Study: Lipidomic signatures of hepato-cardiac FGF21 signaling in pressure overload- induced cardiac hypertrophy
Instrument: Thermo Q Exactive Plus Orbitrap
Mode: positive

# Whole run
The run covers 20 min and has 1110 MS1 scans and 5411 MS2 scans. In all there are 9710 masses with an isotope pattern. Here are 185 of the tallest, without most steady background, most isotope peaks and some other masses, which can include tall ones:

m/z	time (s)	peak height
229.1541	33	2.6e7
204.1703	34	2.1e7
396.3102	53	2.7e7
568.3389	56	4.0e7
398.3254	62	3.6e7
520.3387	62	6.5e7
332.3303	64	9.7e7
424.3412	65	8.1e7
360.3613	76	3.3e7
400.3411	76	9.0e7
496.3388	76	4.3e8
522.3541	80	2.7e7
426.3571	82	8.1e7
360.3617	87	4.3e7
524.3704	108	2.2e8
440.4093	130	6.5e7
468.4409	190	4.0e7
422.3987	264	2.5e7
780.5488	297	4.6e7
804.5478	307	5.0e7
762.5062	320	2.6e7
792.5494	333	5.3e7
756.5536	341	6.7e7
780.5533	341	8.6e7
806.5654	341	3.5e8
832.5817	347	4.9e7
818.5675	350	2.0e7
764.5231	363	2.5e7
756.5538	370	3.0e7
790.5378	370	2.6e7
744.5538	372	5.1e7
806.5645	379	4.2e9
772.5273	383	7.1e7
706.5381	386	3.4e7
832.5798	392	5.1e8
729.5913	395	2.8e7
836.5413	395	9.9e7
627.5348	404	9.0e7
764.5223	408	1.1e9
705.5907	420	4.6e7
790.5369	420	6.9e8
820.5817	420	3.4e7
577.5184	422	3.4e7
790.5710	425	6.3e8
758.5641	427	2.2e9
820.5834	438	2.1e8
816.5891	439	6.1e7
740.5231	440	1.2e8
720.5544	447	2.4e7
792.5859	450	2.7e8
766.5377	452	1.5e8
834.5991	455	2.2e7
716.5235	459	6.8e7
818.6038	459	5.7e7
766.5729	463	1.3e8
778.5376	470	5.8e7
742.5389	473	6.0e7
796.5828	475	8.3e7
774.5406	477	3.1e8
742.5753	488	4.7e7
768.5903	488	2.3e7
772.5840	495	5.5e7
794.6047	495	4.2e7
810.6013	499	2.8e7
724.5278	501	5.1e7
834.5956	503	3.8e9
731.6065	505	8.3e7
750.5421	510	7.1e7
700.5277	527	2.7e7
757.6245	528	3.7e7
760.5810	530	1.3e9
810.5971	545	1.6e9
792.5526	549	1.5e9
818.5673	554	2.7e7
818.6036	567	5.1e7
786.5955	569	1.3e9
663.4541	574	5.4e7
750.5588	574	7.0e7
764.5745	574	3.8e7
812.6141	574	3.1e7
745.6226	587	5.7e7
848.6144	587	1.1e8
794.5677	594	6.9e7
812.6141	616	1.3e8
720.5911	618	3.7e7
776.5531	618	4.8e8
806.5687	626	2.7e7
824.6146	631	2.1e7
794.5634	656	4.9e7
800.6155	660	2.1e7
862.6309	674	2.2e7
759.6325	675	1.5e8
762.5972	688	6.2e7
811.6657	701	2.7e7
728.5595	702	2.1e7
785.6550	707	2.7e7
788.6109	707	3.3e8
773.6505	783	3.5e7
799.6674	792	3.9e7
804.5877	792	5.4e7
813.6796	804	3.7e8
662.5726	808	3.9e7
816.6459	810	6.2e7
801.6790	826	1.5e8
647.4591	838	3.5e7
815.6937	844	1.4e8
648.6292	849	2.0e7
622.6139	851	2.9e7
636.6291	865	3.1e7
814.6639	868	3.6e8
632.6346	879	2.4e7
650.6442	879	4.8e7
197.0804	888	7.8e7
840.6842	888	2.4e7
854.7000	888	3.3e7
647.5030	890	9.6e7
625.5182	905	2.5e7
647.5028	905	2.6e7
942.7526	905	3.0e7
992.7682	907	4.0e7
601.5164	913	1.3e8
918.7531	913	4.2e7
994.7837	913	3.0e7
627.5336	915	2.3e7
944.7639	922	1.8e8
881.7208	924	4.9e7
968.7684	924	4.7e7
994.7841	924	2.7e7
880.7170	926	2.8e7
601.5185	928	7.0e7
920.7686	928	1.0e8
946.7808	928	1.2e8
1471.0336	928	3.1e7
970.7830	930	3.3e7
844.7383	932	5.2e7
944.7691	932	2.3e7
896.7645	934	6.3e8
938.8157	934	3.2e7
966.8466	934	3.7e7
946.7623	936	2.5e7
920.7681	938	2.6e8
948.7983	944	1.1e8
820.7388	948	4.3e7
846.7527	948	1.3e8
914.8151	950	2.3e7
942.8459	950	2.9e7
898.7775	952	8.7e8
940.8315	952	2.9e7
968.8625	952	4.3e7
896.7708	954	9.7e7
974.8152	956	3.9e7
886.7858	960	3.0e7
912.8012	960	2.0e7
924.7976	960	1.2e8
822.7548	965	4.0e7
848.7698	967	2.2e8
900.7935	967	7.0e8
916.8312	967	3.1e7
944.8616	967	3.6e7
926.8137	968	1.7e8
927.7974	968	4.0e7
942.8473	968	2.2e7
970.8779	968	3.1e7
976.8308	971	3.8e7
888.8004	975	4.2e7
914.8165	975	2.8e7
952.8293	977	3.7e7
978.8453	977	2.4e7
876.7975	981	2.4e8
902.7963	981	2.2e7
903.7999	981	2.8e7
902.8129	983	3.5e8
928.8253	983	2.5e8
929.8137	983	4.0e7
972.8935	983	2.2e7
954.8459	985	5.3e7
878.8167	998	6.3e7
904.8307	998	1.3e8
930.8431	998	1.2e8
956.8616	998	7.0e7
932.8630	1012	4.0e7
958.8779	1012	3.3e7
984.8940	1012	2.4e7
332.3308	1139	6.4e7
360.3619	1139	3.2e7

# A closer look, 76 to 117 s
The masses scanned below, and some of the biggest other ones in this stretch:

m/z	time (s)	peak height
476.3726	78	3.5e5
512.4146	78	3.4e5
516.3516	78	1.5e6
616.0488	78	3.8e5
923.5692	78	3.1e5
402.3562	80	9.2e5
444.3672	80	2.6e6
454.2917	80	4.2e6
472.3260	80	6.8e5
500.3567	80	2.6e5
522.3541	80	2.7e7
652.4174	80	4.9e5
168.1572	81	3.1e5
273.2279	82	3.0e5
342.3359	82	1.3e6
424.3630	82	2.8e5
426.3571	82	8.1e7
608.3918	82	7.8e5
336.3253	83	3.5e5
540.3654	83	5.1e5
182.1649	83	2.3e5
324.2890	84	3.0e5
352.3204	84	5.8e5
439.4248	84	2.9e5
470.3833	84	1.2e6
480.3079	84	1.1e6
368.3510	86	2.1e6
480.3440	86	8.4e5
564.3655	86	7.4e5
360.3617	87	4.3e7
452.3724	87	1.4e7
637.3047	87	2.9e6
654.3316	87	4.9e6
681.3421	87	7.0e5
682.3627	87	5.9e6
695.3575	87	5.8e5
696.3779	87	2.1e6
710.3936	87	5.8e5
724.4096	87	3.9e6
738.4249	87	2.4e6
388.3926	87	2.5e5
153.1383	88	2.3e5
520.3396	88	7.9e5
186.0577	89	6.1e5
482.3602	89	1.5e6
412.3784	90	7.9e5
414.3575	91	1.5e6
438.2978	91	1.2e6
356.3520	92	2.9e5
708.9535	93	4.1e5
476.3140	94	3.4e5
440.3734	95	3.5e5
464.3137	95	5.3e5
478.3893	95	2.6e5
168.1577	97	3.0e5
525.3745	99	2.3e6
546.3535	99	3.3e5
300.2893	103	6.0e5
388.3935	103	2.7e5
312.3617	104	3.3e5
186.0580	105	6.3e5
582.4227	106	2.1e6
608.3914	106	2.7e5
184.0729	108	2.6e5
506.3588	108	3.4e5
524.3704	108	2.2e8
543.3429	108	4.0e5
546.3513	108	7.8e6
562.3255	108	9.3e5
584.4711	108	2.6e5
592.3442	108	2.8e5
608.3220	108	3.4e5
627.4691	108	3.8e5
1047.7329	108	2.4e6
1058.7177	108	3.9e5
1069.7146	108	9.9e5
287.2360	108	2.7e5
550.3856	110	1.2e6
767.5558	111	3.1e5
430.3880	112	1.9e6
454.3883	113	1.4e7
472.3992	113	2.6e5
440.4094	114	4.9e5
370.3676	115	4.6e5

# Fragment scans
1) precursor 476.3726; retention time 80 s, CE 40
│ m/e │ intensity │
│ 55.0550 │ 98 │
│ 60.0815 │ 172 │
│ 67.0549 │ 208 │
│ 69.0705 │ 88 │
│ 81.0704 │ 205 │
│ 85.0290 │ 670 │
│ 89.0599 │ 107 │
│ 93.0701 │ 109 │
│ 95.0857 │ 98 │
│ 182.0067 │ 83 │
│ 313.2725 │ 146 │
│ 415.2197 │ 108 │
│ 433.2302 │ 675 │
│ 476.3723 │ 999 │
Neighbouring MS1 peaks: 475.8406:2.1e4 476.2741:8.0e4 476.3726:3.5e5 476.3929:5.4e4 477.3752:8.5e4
The ion is C29H50NO4+.
Fragment ions:
- m/z 476.3723 C29H50NO4+ precursor
- m/z 95.0857 C7H11+
- m/z 93.0701 C7H9+
- m/z 85.0290 C4H5O2+
- m/z 81.0704 C6H9+
- m/z 69.0705 C5H9+
- m/z 67.0549 C5H7+
- m/z 60.0815 C3H10N+
- m/z 55.0550 C4H7+

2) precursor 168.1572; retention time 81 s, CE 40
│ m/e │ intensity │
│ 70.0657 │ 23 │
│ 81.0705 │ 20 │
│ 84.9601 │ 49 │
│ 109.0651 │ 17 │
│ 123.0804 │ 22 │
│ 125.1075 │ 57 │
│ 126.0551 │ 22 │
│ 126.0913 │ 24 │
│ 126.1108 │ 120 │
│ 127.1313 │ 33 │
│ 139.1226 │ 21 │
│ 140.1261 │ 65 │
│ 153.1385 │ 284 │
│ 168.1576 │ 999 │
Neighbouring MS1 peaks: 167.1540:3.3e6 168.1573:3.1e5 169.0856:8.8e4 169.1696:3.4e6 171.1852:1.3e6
The ion is C10H19N2+. What was isolated is the M+1 isotope of that ion.

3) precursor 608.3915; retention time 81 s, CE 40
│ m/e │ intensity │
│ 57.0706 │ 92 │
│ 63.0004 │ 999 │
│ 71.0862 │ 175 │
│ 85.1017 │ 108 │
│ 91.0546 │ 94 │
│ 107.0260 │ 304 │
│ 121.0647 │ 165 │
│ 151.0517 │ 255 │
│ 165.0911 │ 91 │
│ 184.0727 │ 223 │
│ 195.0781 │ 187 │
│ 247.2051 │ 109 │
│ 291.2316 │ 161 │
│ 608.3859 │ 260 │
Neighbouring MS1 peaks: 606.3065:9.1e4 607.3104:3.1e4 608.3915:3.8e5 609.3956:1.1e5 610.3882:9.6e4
[M+NH4]+ of C31H55ClO8, probably CCCCCCCCCc1ccc(OCCOCCOCCOCCOCCOCCOCCOCCCl)cc1.
Fragment ions:
- m/z 291.2316 C19H31O2+
- m/z 247.2051 C17H27O+
- m/z 195.0781 C8H16ClO3+
- m/z 165.0911 C10H13O2+
- m/z 151.0517 C6H12ClO2+
- m/z 121.0647 C8H9O+
- m/z 107.0260 C4H8ClO+
- m/z 91.0546 C7H7+ benzyl/tropylium
- m/z 85.1017 C6H13+
- m/z 71.0862 C5H11+
- m/z 63.0004 C2H4Cl+
- m/z 57.0706 C4H9+
Possible structures for C31H55ClO8 [M+NH4]+ (probability):
- CCCCCCCCCc1ccc(OCCOCCOCCOCCOCCOCCOCCOCCCl)cc1 (0.71)
- something else (0.29)

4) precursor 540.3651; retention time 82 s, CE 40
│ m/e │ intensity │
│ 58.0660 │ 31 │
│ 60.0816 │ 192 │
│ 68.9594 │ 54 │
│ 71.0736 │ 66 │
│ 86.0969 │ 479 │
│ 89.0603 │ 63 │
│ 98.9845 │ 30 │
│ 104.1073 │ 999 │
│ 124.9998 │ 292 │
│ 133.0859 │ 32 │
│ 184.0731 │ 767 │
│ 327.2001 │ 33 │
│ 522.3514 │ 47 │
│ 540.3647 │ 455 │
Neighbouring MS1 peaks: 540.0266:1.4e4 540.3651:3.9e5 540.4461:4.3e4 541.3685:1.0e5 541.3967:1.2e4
C26H55NO8P+; most likely C26H54NO8P as [M+H]+. No structure assigned. Class: Glycerophospholipids.
Fragment ions:
- m/z 540.3647 C26H55NO8P+ precursor
- m/z 124.9998 C2H6O4P+
- m/z 104.1073 C5H14NO+
- m/z 89.0603 C4H9O2+
- m/z 86.0969 C5H12N+
- m/z 60.0816 C3H10N+

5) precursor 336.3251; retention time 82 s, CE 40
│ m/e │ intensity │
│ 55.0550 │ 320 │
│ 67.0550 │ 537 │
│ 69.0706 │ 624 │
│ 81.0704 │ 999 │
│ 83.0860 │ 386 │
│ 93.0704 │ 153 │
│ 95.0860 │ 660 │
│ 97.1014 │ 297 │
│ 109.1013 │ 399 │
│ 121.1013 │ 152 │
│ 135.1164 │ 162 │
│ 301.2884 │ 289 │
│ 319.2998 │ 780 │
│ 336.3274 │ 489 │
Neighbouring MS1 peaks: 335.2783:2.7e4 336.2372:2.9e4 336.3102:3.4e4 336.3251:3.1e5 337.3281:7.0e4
A weak lead: FA 22:2 amide, C22H41NO, [M+H]+.
Fragment ions:
- m/z 336.3274 C22H42NO+ precursor
- m/z 319.2998 C22H39O+ (loss of NH3)
- m/z 301.2884 C22H37+ (loss of H2O + NH3)
- m/z 135.1164 C10H15+
- m/z 121.1013 C9H13+
- m/z 109.1013 C8H13+
- m/z 97.1014 C7H13+
- m/z 95.0860 C7H11+
- m/z 93.0704 C7H9+
- m/z 83.0860 C6H11+
- m/z 81.0704 C6H9+
- m/z 69.0706 C5H9+
- m/z 67.0550 C5H7+
- m/z 55.0550 C4H7+

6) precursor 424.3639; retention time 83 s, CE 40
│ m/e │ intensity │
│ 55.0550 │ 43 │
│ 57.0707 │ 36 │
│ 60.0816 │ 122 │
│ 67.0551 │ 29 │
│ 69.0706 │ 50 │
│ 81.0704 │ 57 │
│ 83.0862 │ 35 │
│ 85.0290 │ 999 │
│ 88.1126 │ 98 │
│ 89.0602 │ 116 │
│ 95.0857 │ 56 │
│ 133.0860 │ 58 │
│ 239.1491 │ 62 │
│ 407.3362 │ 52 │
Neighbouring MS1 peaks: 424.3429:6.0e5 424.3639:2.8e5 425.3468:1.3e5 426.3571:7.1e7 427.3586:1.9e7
[M+NH4]+ of C22H46O6; probably Laureth-5, CCCCCCCCCCCCOCCOCCOCCOCCOCCO or a near isomer. Class: Organooxygen compounds. A better scan would help confirm this. The spectrum may be mixed.
Fragment ions:
- m/z 407.3362 C22H47O6+ (loss of NH3)
- m/z 239.1491 C10H23O6+
- m/z 95.0857 C7H11+
- m/z 85.0290 C4H5O2+
- m/z 81.0704 C6H9+
- m/z 69.0706 C5H9+
- m/z 55.0550 C4H7+

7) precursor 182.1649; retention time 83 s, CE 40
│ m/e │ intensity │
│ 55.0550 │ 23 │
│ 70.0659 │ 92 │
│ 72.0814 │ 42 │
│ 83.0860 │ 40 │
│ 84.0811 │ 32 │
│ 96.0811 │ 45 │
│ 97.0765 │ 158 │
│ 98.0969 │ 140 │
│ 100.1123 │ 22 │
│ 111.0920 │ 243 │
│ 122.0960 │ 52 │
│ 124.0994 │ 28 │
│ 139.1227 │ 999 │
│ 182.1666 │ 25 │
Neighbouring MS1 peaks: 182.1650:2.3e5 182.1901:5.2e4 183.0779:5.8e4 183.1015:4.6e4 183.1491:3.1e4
C10H20N3+; most likely C10H19N3 as [M+H]+. No structure assigned.
Fragment ions:
- m/z 182.1666 C10H20N3+ precursor
- m/z 139.1227 C8H15N2+ (loss of C2H5N)
- m/z 122.0960 C8H12N+ (loss of C2H8N2)
- m/z 111.0920 C6H11N2+ (loss of C4H9N)
- m/z 98.0969 C6H12N+ (loss of C4H8N2)
- m/z 97.0765 C5H9N2+ (loss of C5H11N)
- m/z 96.0811 C6H10N+ (loss of C4H10N2)
- m/z 72.0814 C4H10N+
- m/z 70.0659 C4H8N+

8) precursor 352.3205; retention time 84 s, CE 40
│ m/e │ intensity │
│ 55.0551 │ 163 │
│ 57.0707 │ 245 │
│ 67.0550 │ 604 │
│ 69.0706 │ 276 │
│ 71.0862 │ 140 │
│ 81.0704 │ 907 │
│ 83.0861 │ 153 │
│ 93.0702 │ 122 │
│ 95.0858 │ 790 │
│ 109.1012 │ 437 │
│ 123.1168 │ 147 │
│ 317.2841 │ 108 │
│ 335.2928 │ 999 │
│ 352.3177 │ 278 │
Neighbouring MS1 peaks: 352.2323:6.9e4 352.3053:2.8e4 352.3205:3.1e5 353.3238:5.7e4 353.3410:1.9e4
The ion is C22H42NO2+.
Fragment ions:
- m/z 317.2841 C22H37O+ (loss of H2O + NH3)
- m/z 123.1168 C9H15+
- m/z 109.1012 C8H13+
- m/z 95.0858 C7H11+
- m/z 93.0702 C7H9+
- m/z 83.0861 C6H11+
- m/z 81.0704 C6H9+
- m/z 71.0862 C5H11+
- m/z 69.0706 C5H9+
- m/z 67.0550 C5H7+
- m/z 57.0707 C4H9+
- m/z 55.0551 C4H7+

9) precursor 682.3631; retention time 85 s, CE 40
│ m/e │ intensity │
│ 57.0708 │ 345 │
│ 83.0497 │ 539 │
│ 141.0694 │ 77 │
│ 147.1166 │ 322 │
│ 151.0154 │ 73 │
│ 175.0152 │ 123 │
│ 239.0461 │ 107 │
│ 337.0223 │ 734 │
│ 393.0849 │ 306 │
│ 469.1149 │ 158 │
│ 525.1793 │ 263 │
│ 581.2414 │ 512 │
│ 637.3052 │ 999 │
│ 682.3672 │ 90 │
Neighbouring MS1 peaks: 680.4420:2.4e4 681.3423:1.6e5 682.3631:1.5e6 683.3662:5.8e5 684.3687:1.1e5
Neutral losses: C2H7N to 637.3052. By mass alone: 147.1166 C11H15+, 83.0497 C5H7O+, 57.0708 C4H9+. No confident formula. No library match.

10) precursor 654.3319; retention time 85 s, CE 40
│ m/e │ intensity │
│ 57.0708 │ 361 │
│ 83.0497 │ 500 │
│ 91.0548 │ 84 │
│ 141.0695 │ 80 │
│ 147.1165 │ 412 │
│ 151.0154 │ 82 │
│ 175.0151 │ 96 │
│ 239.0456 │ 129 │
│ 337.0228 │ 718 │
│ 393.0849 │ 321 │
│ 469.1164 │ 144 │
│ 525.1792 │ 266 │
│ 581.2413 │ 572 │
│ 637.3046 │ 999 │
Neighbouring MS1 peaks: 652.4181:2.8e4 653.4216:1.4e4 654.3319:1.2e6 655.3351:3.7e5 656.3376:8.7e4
[M+NH4]+ of C33H50O8P2; best candidate, uncertain: CC(C)(C)c1ccc(OP2(=O)OCC3(CO2)COP(=O)(Oc2ccc(C(C)(C)C)cc2C(C)(C)C)OC3)c(C(C)(C)C)c1.
Fragment ions:
- m/z 637.3046 C33H51O8P2+ (loss of NH3)
- m/z 581.2413 C29H43O8P2+ (loss of C4H11N)
- m/z 525.1792 C25H35O8P2+
- m/z 469.1164 C21H27O8P2+
- m/z 393.0849 C15H23O8P2+
- m/z 239.0456 C4H17O7P2+
- m/z 175.0151 C6H8O4P+
- m/z 151.0154 C4H8O4P+
- m/z 147.1165 C11H15+
- m/z 141.0695 C11H9+
- m/z 91.0548 C7H7+
- m/z 83.0497 C5H7O+
- m/z 57.0708 C4H9+
Possible structures for C33H50O8P2 [M+NH4]+ (probability):
- CC(C)(C)c1ccc(OP2(=O)OCC3(CO2)COP(=O)(Oc2ccc(C(C)(C)C)cc2C(C)(C)C)OC3)c(C(C)(C)C)c1 (0.51)
- something else (0.49)

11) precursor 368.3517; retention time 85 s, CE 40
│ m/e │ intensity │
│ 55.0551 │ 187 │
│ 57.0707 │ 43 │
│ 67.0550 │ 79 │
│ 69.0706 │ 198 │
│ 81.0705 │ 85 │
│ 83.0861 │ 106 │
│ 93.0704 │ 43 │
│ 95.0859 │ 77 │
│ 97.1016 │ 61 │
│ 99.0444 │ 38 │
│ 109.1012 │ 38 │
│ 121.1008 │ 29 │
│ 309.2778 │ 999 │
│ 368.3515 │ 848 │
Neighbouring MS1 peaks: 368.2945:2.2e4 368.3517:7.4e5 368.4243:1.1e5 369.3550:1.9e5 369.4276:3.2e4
A weak lead: FA 18:1 ester of choline, C23H46NO2, [M]+.
Fragment ions:
- m/z 368.3515 C23H46NO2+ precursor
- m/z 309.2778 C20H37O2+ (loss of C3H9N)
- m/z 97.1016 C7H13+
- m/z 95.0859 C7H11+
- m/z 93.0704 C7H9+
- m/z 83.0861 C6H11+
- m/z 81.0705 C6H9+
- m/z 69.0706 C5H9+
- m/z 67.0550 C5H7+
- m/z 57.0707 C4H9+
- m/z 55.0551 C4H7+

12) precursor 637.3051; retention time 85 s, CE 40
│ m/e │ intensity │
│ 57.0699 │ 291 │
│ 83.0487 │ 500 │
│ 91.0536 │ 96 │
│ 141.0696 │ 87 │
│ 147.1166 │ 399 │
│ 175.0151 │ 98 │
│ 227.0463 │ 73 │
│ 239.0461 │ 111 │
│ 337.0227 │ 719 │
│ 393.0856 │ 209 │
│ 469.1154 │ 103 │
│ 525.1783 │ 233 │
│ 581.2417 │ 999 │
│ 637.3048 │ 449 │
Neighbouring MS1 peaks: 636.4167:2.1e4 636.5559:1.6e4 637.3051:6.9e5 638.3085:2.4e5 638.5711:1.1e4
Comes out with scan 10, and together they fit one molecule, C33H50O8P2, as [M+NH4]+ there and [M+H]+ here. So this ion is probably C33H51O8P2+.
Fragment ions:
- m/z 637.3048 C33H51O8P2+ precursor
- m/z 581.2417 C29H43O8P2+ (loss of C4H8)
- m/z 525.1783 C25H35O8P2+
- m/z 393.0856 C15H23O8P2+
- m/z 227.0463 C10H12O4P+
- m/z 175.0151 C6H8O4P+
- m/z 147.1166 C11H15+
- m/z 141.0696 C11H9+
- m/z 91.0536 C7H7+
- m/z 83.0487 C5H7O+
- m/z 57.0699 C4H9+

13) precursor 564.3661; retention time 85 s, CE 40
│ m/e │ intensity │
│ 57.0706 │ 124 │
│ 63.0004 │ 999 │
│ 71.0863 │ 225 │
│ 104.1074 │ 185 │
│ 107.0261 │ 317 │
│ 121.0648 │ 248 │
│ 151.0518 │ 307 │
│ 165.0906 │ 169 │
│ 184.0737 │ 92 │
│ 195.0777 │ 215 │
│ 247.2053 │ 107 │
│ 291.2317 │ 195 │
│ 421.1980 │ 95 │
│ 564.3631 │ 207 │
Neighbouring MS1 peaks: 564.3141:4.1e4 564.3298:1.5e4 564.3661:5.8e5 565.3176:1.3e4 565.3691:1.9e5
[M+NH4]+ of C29H51ClO7, probably CCCCCCCCCc1ccc(OCCOCCOCCOCCOCCOCCOCCCl)cc1.
Fragment ions:
- m/z 564.3631 C29H55ClNO7+ precursor
- m/z 421.1980 C20H34ClO7+
- m/z 291.2317 C19H31O2+
- m/z 247.2053 C17H27O+
- m/z 195.0777 C8H16ClO3+
- m/z 165.0906 C10H13O2+
- m/z 151.0518 C6H12ClO2+
- m/z 121.0648 C8H9O+
- m/z 107.0261 C4H8ClO+
- m/z 71.0863 C5H11+
- m/z 63.0004 C2H4Cl+
- m/z 57.0706 C4H9+
Possible structures for C29H51ClO7 [M+NH4]+ (probability):
- CCCCCCCCCc1ccc(OCCOCCOCCOCCOCCOCCOCCCl)cc1 (0.75)
- something else (0.25)

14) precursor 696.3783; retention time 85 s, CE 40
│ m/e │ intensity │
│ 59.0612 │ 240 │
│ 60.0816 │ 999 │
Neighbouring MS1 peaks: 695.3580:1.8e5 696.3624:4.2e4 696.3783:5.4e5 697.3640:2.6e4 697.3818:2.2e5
By mass alone: 60.0816 C3H10N+, 59.0612 C2H7N2+. No confident formula. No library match.

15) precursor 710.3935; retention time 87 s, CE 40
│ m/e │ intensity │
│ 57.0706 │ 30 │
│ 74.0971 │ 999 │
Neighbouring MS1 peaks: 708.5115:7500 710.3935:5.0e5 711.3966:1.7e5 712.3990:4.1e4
By mass alone: 74.0971 C4H12N+. Tentative formulas, best first: C33H60NO15+ 0.22. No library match.

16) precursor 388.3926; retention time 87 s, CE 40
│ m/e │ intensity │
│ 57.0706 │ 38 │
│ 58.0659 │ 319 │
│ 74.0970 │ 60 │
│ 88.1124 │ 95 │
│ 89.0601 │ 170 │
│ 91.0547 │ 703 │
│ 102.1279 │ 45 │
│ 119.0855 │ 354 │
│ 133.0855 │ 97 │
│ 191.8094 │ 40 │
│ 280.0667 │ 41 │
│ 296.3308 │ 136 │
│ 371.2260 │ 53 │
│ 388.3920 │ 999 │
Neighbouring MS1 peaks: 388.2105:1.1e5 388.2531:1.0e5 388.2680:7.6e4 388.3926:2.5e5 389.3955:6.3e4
By mass alone: 119.0855 C9H11+, 102.1279 C6H16N+, 91.0547 C7H7+, 89.0601 C4H9O2+, 88.1124 C5H14N+, 74.0970 C4H12N+, 58.0659 C3H8N+, 57.0706 C4H9+. Possible markers: 91.0547 (benzyl or tropylium), 89.0601 (polyethylene glycol unit). No confident formula. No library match. The spectrum may be mixed.

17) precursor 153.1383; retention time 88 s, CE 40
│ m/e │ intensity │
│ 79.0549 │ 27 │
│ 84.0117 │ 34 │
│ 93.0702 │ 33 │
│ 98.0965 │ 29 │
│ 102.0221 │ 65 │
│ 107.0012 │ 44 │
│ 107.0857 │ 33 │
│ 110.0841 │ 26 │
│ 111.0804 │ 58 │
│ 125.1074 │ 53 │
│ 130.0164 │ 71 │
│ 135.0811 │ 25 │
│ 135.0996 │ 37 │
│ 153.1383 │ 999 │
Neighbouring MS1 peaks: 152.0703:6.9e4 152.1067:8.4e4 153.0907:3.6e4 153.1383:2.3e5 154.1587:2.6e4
Tentative composition C9H17N2+.

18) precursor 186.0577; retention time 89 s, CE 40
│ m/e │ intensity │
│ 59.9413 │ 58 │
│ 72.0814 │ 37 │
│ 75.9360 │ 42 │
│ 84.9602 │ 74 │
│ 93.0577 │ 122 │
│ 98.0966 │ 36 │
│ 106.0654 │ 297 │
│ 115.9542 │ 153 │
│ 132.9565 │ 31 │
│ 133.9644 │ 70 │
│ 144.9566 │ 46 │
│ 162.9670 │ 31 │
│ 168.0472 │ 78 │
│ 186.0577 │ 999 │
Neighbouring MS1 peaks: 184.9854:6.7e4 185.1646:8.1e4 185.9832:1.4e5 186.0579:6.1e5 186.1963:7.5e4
Tentative composition C8H12NO2S+. This spectrum alone may not be enough to confirm it.
Fragment ions:
- m/z 186.0577 C8H12NO2S+ precursor
- m/z 168.0472 C8H10NOS+ (loss of H2O)
- m/z 106.0654 C7H8N+ (loss of CH4O2S)
- m/z 98.0966 C6H12N+ (loss of C2O2S)
- m/z 93.0577 C6H7N+•
- m/z 72.0814 C4H10N+

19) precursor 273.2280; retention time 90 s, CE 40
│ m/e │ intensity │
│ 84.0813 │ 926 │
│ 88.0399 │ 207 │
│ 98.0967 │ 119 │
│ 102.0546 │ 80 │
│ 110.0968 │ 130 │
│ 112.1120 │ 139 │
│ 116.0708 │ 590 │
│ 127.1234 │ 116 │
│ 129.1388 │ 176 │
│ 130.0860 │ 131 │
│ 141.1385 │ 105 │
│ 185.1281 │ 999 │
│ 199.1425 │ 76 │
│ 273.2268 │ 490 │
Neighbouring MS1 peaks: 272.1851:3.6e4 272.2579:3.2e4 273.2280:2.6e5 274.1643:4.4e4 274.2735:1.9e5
C13H29N4O2+; most likely C13H28N4O2 as [M+H]+. No structure assigned.
Fragment ions:
- m/z 273.2268 C13H29N4O2+ precursor
- m/z 185.1281 C9H17N2O2+ (loss of C4H12N2)
- m/z 141.1385 C8H17N2+
- m/z 130.0860 C6H12NO2+
- m/z 129.1388 C7H17N2+
- m/z 127.1234 C7H15N2+
- m/z 116.0708 C5H10NO2+
- m/z 112.1120 C7H14N+
- m/z 110.0968 C7H12N+
- m/z 102.0546 C4H8NO2+
- m/z 98.0967 C6H12N+
- m/z 88.0399 C3H6NO2+
- m/z 84.0813 C5H10N+

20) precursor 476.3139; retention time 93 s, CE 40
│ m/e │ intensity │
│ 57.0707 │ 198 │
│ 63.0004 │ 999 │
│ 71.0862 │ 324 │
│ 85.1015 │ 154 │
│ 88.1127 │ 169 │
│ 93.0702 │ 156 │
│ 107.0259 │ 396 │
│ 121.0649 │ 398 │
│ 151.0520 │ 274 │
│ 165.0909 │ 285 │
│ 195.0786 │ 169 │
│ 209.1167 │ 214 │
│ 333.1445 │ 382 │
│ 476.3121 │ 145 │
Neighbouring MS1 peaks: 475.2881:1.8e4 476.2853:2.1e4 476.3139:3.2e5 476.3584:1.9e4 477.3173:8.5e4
Tentative formulas, best first: C24H47NO6P+ 0.51; C25H47ClNO5+ 0.10. If right, neutral C24H46NO6P, [M+H]+. Under C24H47NO6P+: fragments: 209.1167 C12H17O3+, 195.0786 C7H16O4P+, 165.0909 C10H13O2+, 151.0520 C5H12O3P+, 121.0649 C8H9O+, 93.0702 C7H9+, 88.1127 C5H14N+, 85.1015 C6H13+, 71.0862 C5H11+, 57.0707 C4H9+. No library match.

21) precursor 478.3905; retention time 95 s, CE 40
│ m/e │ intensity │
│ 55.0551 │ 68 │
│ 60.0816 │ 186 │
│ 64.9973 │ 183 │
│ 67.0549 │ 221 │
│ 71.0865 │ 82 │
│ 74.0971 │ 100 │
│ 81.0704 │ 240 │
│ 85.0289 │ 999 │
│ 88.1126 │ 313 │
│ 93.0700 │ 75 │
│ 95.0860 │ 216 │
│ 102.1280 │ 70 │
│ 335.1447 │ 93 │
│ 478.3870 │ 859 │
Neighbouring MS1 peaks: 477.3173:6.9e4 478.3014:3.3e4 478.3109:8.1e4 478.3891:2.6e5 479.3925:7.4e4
Tentative composition C29H52NO4+.
Fragment ions:
- m/z 478.3870 C29H52NO4+ precursor
- m/z 102.1280 C6H16N+
- m/z 95.0860 C7H11+
- m/z 93.0700 C7H9+
- m/z 88.1126 C5H14N+
- m/z 85.0289 C4H5O2+
- m/z 81.0704 C6H9+
- m/z 74.0971 C4H12N+
- m/z 71.0865 C5H11+
- m/z 67.0549 C5H7+
- m/z 60.0816 C3H10N+
- m/z 55.0551 C4H7+

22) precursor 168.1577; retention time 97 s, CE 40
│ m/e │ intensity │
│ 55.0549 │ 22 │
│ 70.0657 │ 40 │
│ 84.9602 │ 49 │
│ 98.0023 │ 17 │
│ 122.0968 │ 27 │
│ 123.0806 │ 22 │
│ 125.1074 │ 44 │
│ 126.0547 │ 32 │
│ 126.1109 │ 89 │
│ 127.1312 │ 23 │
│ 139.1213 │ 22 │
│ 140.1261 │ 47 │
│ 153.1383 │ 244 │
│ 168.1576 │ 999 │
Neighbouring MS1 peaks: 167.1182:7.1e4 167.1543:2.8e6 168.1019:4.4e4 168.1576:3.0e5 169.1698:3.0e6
The ion is C10H19N2+. What was isolated is the M+1 isotope of that ion.

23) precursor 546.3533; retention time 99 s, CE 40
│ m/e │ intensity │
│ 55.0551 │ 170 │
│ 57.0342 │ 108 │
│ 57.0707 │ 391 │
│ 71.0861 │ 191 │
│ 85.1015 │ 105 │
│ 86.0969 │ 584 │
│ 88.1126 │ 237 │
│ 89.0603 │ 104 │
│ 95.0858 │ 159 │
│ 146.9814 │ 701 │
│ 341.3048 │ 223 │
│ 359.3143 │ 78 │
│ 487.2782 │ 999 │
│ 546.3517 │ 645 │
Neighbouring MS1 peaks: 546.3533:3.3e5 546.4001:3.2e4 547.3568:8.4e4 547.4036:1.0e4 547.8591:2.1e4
C26H54NNaO7P+; most likely C26H54NO7P as [M+Na]+. No structure assigned. Class: Glycerophospholipids.
Fragment ions:
- m/z 546.3517 C26H54NNaO7P+ precursor
- m/z 487.2782 C23H45NaO7P+ (loss of C3H9N)
- m/z 359.3143 C21H43O4+
- m/z 341.3048 C21H41O3+
- m/z 146.9814 C2H5NaO4P+
- m/z 95.0858 C7H11+
- m/z 88.1126 C5H14N+
- m/z 86.0969 C5H12N+
- m/z 85.1015 C6H13+
- m/z 71.0861 C5H11+
- m/z 57.0707 C4H9+
- m/z 57.0342 C3H5O+
- m/z 55.0551 C4H7+

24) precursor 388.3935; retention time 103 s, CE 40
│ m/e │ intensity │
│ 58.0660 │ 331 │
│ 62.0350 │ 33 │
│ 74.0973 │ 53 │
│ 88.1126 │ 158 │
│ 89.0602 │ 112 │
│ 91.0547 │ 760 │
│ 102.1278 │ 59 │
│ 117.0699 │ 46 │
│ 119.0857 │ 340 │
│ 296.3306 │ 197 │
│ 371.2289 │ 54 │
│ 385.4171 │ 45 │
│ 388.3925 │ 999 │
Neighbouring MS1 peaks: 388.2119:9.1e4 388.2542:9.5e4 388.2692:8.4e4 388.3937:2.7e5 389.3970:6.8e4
[M]+ of C27H50N; probably N-Benzyldimethylstearyl ammonium, CCCCCCCCCCCCCCCCCC[N+](C)(C)Cc1ccccc1 or a near isomer. Class: Benzene and substituted derivatives. The spectrum may be mixed.
Fragment ions:
- m/z 388.3925 C27H50N+ precursor
- m/z 296.3306 C20H42N+ (loss of C7H8)
- m/z 119.0857 C9H11+
- m/z 117.0699 C9H9+
- m/z 102.1278 C6H16N+
- m/z 91.0547 C7H7+
- m/z 88.1126 C5H14N+
- m/z 74.0973 C4H12N+
- m/z 58.0660 C3H8N+

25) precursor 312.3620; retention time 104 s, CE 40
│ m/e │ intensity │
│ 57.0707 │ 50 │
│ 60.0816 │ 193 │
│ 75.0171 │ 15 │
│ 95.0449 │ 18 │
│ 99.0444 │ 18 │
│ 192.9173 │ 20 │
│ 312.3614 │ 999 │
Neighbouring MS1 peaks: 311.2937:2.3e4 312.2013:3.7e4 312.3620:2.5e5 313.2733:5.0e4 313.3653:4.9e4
Tentative composition C21H46N+. Class: Organonitrogen compounds.
Fragment ions:
- m/z 312.3614 C21H46N+ precursor
- m/z 60.0816 C3H10N+
- m/z 57.0707 C4H9+
Possible structures for C21H46N [M]+ (probability):
- trimethyl(octadecyl)azanium, CCCCCCCCCCCCCCCCCC[N+](C)(C)C (0.22)
- something else (0.78)

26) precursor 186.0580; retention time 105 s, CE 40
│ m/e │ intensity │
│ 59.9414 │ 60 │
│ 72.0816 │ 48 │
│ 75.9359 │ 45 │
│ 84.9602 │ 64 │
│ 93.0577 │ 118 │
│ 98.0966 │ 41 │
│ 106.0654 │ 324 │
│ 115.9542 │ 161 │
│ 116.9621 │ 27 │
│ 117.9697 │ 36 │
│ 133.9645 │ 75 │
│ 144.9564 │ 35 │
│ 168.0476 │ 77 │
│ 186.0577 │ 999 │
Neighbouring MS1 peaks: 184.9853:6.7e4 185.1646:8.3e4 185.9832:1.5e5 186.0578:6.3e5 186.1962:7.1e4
Tentative composition C8H12NO2S+. This spectrum alone may not be enough to confirm it.
Fragment ions:
- m/z 186.0577 C8H12NO2S+ precursor
- m/z 168.0476 C8H10NOS+ (loss of H2O)
- m/z 106.0654 C7H8N+ (loss of CH4O2S)
- m/z 98.0966 C6H12N+ (loss of C2O2S)
- m/z 93.0577 C6H7N+•
- m/z 72.0816 C4H10N+

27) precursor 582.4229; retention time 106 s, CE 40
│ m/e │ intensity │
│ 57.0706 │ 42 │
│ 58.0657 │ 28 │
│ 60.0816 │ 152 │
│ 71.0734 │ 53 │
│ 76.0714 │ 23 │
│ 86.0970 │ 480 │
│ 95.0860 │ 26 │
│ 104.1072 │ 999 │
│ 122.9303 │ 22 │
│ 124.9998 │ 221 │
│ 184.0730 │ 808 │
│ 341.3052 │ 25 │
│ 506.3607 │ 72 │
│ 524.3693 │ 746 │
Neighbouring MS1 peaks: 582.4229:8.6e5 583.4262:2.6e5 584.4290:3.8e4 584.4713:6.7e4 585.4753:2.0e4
By mass alone: 104.1072 C5H14NO+, 86.0970 C5H12N+, 60.0816 C3H10N+. Possible markers: 104.1072 (choline). No confident formula. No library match.

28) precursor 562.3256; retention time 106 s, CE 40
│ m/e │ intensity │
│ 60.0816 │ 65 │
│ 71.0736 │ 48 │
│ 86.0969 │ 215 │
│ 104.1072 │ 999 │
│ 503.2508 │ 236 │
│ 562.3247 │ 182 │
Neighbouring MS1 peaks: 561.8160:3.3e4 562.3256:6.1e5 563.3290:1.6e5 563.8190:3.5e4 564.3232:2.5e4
A weak lead: LPC 18:0, C26H54NO7P, [M+K]+.
Fragment ions:
- m/z 562.3247 C26H54KNO7P+ precursor
- m/z 104.1072 C5H14NO+
- m/z 86.0969 C5H12N+
- m/z 60.0816 C3H10N+

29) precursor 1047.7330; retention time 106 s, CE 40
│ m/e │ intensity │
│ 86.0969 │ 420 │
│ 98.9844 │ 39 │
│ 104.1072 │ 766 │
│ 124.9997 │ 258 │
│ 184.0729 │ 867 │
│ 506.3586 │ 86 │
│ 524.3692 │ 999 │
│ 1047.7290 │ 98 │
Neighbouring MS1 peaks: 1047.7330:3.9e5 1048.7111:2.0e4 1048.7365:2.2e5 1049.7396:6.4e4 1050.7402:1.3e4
Appears at about the same time as scan 28, and together they fit one molecule, C26H54NO7P, as [M+K]+ there and [2M+H]+ here. The ion is then C52H109N2O14P2+.
Fragment ions:
- m/z 1047.7290 C52H109N2O14P2+ precursor
- m/z 124.9997 C2H6O4P+
- m/z 104.1072 C5H14NO+
- m/z 86.0969 C5H12N+

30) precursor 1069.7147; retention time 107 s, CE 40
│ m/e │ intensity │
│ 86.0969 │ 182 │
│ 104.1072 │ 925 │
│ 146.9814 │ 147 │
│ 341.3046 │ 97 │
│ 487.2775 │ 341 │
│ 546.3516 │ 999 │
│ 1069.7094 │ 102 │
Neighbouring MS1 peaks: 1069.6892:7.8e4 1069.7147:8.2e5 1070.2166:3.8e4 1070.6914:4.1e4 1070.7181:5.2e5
Elutes with scan 28, and together they fit one molecule, C26H54NO7P, as [M+K]+ there and [2M+Na]+ here. The ion is then C52H108N2NaO14P2+.
Fragment ions:
- m/z 1069.7094 C52H108N2NaO14P2+ precursor
- m/z 104.1072 C5H14NO+
- m/z 86.0969 C5H12N+

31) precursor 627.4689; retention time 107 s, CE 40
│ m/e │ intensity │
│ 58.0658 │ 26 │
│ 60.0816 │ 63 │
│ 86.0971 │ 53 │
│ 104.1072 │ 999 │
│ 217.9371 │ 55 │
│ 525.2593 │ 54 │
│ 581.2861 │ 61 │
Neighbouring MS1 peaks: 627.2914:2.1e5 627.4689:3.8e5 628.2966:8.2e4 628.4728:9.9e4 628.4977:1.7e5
By mass alone: 104.1072 C5H14NO+, 86.0971 C5H12N+, 60.0816 C3H10N+. Possible markers: 104.1072 (choline). No confident formula. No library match.

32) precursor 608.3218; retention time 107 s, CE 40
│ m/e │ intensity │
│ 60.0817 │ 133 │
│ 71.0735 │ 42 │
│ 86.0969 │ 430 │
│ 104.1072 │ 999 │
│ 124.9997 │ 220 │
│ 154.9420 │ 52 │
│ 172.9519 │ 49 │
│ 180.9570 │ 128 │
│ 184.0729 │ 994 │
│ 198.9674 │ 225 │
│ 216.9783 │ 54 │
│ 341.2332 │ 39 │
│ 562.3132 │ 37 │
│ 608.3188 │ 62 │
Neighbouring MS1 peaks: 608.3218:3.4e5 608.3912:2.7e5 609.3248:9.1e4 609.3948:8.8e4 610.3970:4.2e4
By mass alone: 104.1072 C5H14NO+, 86.0969 C5H12N+, 60.0817 C3H10N+. Possible markers: 104.1072 (choline). No confident formula. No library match.

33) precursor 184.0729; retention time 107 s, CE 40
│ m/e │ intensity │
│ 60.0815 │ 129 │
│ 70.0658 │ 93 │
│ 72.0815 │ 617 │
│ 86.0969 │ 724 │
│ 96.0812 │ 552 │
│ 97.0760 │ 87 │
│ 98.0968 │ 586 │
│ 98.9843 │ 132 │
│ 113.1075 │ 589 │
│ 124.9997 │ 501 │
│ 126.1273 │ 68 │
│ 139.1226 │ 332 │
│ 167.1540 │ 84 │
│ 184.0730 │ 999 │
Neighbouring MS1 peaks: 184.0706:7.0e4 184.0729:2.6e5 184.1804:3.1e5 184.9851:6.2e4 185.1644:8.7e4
The ion is C5H15NO4P+. The spectrum may be mixed.

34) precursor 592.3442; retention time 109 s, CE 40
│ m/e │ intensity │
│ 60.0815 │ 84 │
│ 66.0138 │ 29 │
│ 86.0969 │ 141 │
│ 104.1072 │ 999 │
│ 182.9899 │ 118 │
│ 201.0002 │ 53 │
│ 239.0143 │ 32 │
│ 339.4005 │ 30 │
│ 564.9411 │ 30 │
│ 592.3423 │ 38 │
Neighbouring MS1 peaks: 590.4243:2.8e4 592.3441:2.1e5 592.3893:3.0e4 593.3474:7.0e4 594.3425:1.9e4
By mass alone: 104.1072 C5H14NO+, 86.0969 C5H12N+, 60.0815 C3H10N+. Possible markers: 104.1072 (choline). No confident formula. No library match.

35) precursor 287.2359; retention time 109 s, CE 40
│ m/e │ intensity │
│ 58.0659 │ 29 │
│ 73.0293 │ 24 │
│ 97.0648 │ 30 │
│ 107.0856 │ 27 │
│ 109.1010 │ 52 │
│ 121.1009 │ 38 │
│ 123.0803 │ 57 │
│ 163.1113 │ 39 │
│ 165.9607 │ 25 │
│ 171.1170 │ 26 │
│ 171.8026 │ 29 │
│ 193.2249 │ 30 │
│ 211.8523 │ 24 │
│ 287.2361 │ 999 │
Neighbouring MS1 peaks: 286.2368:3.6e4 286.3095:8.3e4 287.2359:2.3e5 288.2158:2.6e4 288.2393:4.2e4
Tentative composition C20H31O+.
Fragment ions:
- m/z 287.2361 C20H31O+ precursor
- m/z 171.1170 C13H15+
- m/z 163.1113 C11H15O+
- m/z 123.0803 C8H11O+
- m/z 121.1009 C9H13+
- m/z 109.1010 C8H13+
- m/z 107.0856 C8H11+
- m/z 97.0648 C6H9O+
Possible structures for C20H30O [M+H]+ (probability):
- Dolabellatrienone, CC1=CCC2(C)CC(=O)C(=C(C)C)C2CCC(C)=CCC1 (0.13)
- Cyanthiwigin A, CC1=CCC2(C)CCC3(C)C(=O)C=C(C(C)C)C3C2CC1 (0.07)
- COC1=CCC2=C(CCC3C2CCC2(C)C(C)CCC32)C1 (0.05)
- something else (0.75)

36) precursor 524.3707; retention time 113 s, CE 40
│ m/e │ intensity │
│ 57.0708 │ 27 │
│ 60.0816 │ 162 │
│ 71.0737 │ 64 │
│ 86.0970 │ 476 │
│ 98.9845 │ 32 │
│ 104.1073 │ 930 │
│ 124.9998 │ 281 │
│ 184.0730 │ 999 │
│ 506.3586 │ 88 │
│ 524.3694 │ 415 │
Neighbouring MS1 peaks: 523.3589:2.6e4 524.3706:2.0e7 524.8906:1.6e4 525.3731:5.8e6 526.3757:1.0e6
Elutes with scan 28, and the two masses fit one molecule, C26H54NO7P, as [M+K]+ there and [M+H]+ here. Fragments are those of a lysophosphatidylcholine. Mass fits LPC 18:0, C26H54NO7P, as [M+H]+.
Fragment ions:
- m/z 524.3694 C26H55NO7P+ precursor
- m/z 124.9998 C2H6O4P+
- m/z 104.1073 C5H14NO+
- m/z 86.0970 C5H12N+
- m/z 60.0816 C3H10N+

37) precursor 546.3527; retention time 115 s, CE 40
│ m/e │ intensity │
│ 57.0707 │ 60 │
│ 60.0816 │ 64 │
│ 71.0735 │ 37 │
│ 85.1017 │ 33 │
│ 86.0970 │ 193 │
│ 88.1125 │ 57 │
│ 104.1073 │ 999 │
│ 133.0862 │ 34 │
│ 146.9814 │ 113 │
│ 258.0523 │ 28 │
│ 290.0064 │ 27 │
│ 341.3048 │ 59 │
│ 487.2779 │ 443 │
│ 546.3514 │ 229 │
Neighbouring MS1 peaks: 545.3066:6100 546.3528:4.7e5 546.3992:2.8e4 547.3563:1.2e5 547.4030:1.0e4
Comes out with scan 36, and the two masses fit one molecule, C26H54NO7P, as [M+H]+ there and [M+Na]+ here. The ion is then C26H54NNaO7P+.
Fragment ions:
- m/z 546.3514 C26H54NNaO7P+ precursor
- m/z 487.2779 C23H45NaO7P+ (loss of C3H9N)
- m/z 341.3048 C21H41O3+
- m/z 146.9814 C2H5NaO4P+
- m/z 104.1073 C5H14NO+
- m/z 88.1125 C5H14N+
- m/z 86.0970 C5H12N+
- m/z 60.0816 C3H10N+
- m/z 57.0707 C4H9+

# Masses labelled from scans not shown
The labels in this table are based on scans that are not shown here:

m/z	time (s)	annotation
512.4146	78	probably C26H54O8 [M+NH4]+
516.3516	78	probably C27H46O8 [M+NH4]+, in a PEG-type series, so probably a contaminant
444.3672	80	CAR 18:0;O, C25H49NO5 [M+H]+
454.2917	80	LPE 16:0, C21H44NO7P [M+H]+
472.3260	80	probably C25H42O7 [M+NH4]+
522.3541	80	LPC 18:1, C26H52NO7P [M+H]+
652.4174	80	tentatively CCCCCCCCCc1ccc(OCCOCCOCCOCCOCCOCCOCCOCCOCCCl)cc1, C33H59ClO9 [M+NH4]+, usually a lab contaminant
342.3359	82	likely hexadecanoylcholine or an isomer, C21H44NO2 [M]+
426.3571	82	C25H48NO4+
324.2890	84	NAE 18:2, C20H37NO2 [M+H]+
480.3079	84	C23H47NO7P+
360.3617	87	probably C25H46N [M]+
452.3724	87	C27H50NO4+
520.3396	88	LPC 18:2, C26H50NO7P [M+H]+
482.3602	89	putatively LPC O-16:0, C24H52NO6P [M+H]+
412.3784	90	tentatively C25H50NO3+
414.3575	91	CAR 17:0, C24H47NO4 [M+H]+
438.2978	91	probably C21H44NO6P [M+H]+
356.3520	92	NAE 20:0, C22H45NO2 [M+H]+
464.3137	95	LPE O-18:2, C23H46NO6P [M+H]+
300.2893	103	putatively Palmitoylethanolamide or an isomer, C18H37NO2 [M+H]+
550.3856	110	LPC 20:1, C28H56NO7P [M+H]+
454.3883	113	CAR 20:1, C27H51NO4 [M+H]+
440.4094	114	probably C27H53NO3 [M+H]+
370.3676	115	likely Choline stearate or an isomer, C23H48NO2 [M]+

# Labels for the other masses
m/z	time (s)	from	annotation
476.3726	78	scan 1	C29H50NO4+
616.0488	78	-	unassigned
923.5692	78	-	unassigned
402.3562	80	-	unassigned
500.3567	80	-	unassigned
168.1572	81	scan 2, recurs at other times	perhaps an isotope peak of C10H19N2+ (perhaps background, or a peak's tail)
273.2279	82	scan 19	probably C13H28N4O2 [M+H]+
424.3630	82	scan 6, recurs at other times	likely Laureth-5 or an isomer, C22H46O6 [M+NH4]+ (the spectrum may be mixed), usually a lab contaminant (perhaps background, or a peak's tail)
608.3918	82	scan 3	likely CCCCCCCCCc1ccc(OCCOCCOCCOCCOCCOCCOCCOCCCl)cc1, C31H55ClO8 [M+NH4]+, usually a lab contaminant
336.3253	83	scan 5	tentatively FA 22:2 amide, C22H41NO [M+H]+, usually a lab contaminant
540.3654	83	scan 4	probably C26H54NO8P [M+H]+
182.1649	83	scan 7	probably C10H19N3 [M+H]+
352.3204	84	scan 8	C22H42NO2+
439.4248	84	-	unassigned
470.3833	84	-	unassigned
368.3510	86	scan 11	tentatively FA 18:1 ester of choline, C23H46NO2 [M]+
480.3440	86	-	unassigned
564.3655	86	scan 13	likely CCCCCCCCCc1ccc(OCCOCCOCCOCCOCCOCCOCCCl)cc1, C29H51ClO7 [M+NH4]+, usually a lab contaminant
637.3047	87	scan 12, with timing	probably [M+H]+ of the molecule that gives 654.3316 (C33H50O8P2), usually a lab contaminant
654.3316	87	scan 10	tentatively CC(C)(C)c1ccc(OP2(=O)OCC3(CO2)COP(=O)(Oc2ccc(C(C)(C)C)cc2C(C)(C)C)OC3)c(C(C)(C)C)c1, C33H50O8P2 [M+NH4]+, usually a lab contaminant
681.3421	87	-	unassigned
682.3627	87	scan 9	unassigned
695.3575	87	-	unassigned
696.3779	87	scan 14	unassigned
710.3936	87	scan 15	unassigned
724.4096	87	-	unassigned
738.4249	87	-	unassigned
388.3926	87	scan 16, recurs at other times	unassigned (perhaps background, or a peak's tail)
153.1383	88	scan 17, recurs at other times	tentatively C9H17N2+ (perhaps background, or a peak's tail)
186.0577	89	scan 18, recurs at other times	tentatively C8H12NO2S+ (perhaps background, or a peak's tail)
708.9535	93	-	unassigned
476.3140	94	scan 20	unassigned
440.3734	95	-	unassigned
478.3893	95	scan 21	tentatively C29H52NO4+
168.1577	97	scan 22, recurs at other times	perhaps an isotope peak of C10H19N2+ (perhaps background, or a peak's tail)
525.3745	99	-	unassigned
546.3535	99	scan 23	probably C26H54NO7P [M+Na]+
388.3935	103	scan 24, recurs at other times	likely N-Benzyldimethylstearyl ammonium or an isomer, C27H50N [M]+ (the spectrum may be mixed), usually a lab contaminant (perhaps background, or a peak's tail)
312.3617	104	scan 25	tentatively C21H46N+
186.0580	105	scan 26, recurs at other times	tentatively C8H12NO2S+ (perhaps background, or a peak's tail)
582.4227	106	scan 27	unassigned
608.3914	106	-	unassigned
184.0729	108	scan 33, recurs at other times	probably C5H15NO4P+ (the spectrum may be mixed) (perhaps background, or a peak's tail)
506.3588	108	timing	probably [M+H-H2O]+ of the molecule that gives 524.3704 (LPC 18:0)
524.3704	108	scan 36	LPC 18:0, C26H54NO7P [M+H]+
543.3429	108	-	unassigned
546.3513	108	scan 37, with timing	probably [M+Na]+ of the molecule that gives 524.3704 (LPC 18:0)
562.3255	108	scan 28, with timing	probably [M+K]+ of the molecule that gives 524.3704 (LPC 18:0)
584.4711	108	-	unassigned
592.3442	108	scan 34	unassigned
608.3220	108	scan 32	unassigned
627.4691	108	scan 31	unassigned
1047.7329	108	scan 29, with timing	probably [2M+H]+ of the molecule that gives 524.3704 (LPC 18:0)
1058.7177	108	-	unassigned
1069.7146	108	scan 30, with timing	probably [2M+Na]+ of the molecule that gives 524.3704 (LPC 18:0)
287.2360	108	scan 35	tentatively C20H31O+
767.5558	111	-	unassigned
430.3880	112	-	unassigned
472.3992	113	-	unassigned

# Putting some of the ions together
- At 87 s, 2 masses probably come from one molecule, tentatively CC(C)(C)c1ccc(OP2(=O)OCC3(CO2)COP(=O)(Oc2ccc(C(C)(C)C)cc2C(C)(C)C)OC3)c(C(C)(C)C)c1 (C33H50O8P2), usually a lab contaminant: 654.3316 [M+NH4]+ and 637.3047 [M+H]+.
- At 108 s, 6 masses probably come from one molecule, LPC 18:0 (C26H54NO7P): 524.3704 [M+H]+, 546.3513 [M+Na]+, 562.3255 [M+K]+, 506.3588 [M+H-H2O]+, 1047.7329 [2M+H]+ and 1069.7146 [2M+Na]+.